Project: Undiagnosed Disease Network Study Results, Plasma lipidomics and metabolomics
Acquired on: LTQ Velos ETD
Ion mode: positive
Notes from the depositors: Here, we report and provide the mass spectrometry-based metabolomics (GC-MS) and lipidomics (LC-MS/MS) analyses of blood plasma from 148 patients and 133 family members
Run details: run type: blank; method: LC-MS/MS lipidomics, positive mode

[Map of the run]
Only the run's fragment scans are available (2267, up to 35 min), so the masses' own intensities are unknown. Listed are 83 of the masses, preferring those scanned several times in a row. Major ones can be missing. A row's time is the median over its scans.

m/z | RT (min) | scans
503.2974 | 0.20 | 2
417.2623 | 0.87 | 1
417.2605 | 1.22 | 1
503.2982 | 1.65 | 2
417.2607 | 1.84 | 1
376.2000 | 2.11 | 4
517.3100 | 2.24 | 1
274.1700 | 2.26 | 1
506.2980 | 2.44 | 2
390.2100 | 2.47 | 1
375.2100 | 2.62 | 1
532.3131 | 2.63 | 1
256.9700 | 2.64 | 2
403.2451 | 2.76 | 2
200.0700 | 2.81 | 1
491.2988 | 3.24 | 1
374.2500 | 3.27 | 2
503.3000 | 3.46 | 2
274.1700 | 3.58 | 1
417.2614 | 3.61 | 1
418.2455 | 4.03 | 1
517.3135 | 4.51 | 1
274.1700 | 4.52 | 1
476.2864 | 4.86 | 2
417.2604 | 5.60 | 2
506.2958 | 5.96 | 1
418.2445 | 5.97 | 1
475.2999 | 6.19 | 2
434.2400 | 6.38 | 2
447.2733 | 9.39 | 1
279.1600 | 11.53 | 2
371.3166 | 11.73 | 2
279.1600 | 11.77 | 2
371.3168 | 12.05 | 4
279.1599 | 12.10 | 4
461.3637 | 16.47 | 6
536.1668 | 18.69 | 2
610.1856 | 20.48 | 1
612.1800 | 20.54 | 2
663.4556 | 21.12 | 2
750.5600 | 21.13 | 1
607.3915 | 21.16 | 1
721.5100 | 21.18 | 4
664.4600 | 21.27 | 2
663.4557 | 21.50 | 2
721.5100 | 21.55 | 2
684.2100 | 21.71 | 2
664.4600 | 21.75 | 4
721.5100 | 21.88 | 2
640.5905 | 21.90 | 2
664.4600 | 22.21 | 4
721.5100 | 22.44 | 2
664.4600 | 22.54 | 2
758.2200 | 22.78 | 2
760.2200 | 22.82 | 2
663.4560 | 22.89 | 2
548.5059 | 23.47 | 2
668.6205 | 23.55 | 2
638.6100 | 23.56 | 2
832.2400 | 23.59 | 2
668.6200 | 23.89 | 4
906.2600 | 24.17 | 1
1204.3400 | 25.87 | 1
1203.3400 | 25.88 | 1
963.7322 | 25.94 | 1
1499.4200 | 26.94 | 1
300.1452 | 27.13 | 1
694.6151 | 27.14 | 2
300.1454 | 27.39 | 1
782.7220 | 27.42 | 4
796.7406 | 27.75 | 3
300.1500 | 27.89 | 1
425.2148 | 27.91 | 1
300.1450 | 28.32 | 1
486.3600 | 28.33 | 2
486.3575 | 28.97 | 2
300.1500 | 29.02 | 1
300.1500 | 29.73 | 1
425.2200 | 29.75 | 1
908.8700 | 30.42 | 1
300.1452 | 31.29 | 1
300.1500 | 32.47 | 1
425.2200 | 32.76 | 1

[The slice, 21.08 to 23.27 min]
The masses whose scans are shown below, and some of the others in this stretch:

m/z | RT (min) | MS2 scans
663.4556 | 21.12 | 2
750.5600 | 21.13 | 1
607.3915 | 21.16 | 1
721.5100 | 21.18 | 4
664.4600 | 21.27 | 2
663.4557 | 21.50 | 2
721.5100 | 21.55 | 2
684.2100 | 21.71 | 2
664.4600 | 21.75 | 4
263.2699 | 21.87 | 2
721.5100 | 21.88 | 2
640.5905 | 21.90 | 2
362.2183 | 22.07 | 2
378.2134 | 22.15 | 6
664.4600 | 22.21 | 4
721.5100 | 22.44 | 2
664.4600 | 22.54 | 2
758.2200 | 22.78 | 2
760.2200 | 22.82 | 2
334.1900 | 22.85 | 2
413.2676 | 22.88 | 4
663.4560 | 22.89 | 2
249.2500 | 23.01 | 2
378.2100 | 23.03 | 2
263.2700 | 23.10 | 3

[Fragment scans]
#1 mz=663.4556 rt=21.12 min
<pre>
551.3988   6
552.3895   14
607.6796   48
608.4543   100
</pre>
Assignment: Composition C42H64O4P+; not identified further. A better scan would help confirm this. Some main peaks are unassigned, so the spectrum may be mixed.

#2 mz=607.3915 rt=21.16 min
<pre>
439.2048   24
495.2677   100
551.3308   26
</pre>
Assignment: C38H56O4P+; most likely C38H55O4P as [M+H]+. No structure assigned. Class: Organic phosphoric acids and derivatives.
Peaks: 551.3308 C34H48O4P+ | 495.2677 C30H40O4P+ | 439.2048 C26H32O4P+
Possible structures for C38H55O4P [M+H]+ (probability): 0.16 CC(C)(C)c1ccc(OP(=O)(Oc2ccc(C(C)(C)C)cc2C(C)(C)C)Oc2ccc(C(C)(C)C)cc2C(C)(C)C)cc1 (in silico) | 0.04 (2-tert-butylphenyl) bis(2,4-ditert-butylphenyl) phosphate, CC(C)(C)c1ccc(OP(=O)(Oc2ccccc2C(C)(C)C)Oc2ccc(C(C)(C)C)cc2C(C)(C)C)c(C(C)(C)C)c1 | 0.80 not listed

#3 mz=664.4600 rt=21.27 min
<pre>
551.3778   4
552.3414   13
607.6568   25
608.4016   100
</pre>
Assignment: Tentatively Tris(2,4-di-tert-butylphenyl)phosphate, CC(C)(C)c1ccc(OP(=O)(Oc2ccc(C(C)(C)C)cc2C(C)(C)C)Oc2ccc(C(C)(C)C)cc2C(C)(C)C)c(C(C)(C)C)c1 (C42H63O4P, [M+H]+). What was isolated is the M+1 isotope of that ion.

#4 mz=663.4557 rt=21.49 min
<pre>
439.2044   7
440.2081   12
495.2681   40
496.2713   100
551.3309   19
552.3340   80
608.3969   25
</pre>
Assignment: [M+H]+ of C42H63O4P, probably Tris(2,4-di-tert-butylphenyl)phosphate, CC(C)(C)c1ccc(OP(=O)(Oc2ccc(C(C)(C)C)cc2C(C)(C)C)Oc2ccc(C(C)(C)C)cc2C(C)(C)C)c(C(C)(C)C)c1.

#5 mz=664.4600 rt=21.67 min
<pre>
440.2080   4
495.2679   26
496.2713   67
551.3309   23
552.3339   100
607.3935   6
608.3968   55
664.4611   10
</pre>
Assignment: Best ion formula, uncertain: C42H64O4P+. What was isolated is the M+1 isotope of that ion.

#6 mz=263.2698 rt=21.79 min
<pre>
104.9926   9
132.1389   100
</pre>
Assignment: Best ion formula, uncertain: C14H35N2O2+.
Peaks: 132.1389 C7H18NO+

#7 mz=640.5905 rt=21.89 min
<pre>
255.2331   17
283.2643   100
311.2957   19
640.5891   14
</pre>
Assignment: Best ion formula, uncertain: C39H78NO5+.
Peaks: 640.5891 C39H78NO5+ precursor | 311.2957 C20H39O2+ | 283.2643 C18H35O2+ | 255.2331 C16H31O2+

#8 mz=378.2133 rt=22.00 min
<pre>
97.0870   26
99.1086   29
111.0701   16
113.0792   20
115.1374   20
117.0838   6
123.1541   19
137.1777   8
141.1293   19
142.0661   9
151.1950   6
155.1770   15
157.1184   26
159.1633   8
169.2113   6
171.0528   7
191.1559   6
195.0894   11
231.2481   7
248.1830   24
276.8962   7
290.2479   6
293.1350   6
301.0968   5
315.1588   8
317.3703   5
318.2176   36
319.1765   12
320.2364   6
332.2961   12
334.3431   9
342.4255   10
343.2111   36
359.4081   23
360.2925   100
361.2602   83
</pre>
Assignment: Best ion formula, uncertain: C17H32NO8+. A better scan would help confirm this.

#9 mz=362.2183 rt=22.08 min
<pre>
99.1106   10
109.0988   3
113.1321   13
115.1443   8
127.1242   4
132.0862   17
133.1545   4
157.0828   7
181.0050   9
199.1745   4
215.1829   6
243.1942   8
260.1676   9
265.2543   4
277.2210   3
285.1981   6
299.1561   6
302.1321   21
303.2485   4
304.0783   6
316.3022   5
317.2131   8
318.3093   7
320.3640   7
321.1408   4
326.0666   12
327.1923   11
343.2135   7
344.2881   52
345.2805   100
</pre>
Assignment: Composition C17H32NO7+; not identified further. A better scan would help confirm this.

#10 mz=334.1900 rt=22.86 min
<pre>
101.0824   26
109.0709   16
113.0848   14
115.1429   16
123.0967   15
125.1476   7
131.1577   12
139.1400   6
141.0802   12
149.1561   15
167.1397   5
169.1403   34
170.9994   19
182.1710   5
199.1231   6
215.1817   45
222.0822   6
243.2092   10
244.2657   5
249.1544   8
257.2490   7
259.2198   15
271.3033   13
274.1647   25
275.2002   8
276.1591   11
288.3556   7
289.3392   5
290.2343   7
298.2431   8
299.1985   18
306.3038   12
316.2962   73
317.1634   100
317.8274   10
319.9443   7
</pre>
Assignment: Mass differences fit NH3 to 317.1634. Small ions: 101.0824 C3H9N4+.

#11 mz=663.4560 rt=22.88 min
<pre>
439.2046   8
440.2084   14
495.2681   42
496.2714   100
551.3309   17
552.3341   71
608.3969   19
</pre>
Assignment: [M+H]+ of C42H63O4P, probably Tris(2,4-di-tert-butylphenyl)phosphate, CC(C)(C)c1ccc(OP(=O)(Oc2ccc(C(C)(C)C)cc2C(C)(C)C)Oc2ccc(C(C)(C)C)cc2C(C)(C)C)c(C(C)(C)C)c1.

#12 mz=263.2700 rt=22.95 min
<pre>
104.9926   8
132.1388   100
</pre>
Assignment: Best ion formula, uncertain: C14H35N2O2+.
Peaks: 132.1388 C7H18NO+

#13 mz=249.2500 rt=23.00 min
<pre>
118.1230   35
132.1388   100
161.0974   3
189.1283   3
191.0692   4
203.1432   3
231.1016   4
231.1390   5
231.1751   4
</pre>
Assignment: No confident match or formula.

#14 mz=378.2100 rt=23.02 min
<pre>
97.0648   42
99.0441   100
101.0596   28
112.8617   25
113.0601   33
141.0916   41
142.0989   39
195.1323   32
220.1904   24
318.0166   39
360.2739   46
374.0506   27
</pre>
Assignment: Small ions: 141.0916 C8H13O2+, 113.0601 C6H9O2+.

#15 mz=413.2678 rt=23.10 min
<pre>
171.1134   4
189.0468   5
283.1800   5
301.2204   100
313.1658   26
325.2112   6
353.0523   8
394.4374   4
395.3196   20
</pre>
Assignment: Best ion formula, uncertain: C24H38NaO4+. A better scan would help confirm this.

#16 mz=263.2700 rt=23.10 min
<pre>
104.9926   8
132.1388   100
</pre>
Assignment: Best ion formula, uncertain: C14H35N2O2+.
Peaks: 132.1388 C7H18NO+

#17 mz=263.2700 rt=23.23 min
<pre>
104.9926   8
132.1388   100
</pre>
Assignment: Best ion formula, uncertain: C14H35N2O2+.
Peaks: 132.1388 C7H18NO+

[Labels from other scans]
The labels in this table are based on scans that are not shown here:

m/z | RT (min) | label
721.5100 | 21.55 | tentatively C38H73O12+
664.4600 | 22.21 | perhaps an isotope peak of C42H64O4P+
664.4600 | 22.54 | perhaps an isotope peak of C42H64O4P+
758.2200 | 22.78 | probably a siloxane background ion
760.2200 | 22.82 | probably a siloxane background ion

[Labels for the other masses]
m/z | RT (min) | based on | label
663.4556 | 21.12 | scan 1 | probably C42H64O4P+ (the spectrum may be mixed)
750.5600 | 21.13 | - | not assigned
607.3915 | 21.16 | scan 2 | probably C38H55O4P [M+H]+
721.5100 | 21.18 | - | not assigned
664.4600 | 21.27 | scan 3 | perhaps an isotope peak of C42H64O4P+
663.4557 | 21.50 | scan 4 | likely Tris(2,4-di-tert-butylphenyl)phosphate, C42H63O4P [M+H]+, usually a lab contaminant
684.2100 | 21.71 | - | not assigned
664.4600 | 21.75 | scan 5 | perhaps an isotope peak of C42H64O4P+
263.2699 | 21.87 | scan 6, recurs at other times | tentatively C14H35N2O2+ (perhaps background, or a peak's tail)
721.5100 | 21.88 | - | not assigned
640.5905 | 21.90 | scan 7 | tentatively C39H78NO5+
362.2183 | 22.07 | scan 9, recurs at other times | probably C17H32NO7+ (perhaps background, or a peak's tail)
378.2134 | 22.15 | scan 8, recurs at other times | tentatively C17H32NO8+ (perhaps background, or a peak's tail)
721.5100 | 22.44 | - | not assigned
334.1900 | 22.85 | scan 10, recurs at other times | not assigned (perhaps background, or a peak's tail)
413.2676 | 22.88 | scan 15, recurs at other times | tentatively C24H38NaO4+ (perhaps background, or a peak's tail)
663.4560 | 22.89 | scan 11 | likely Tris(2,4-di-tert-butylphenyl)phosphate, C42H63O4P [M+H]+, usually a lab contaminant
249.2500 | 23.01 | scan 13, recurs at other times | not assigned (perhaps background, or a peak's tail)
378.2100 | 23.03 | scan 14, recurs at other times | not assigned (perhaps background, or a peak's tail)
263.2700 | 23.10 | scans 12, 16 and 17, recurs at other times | tentatively C14H35N2O2+ (perhaps background, or a peak's tail)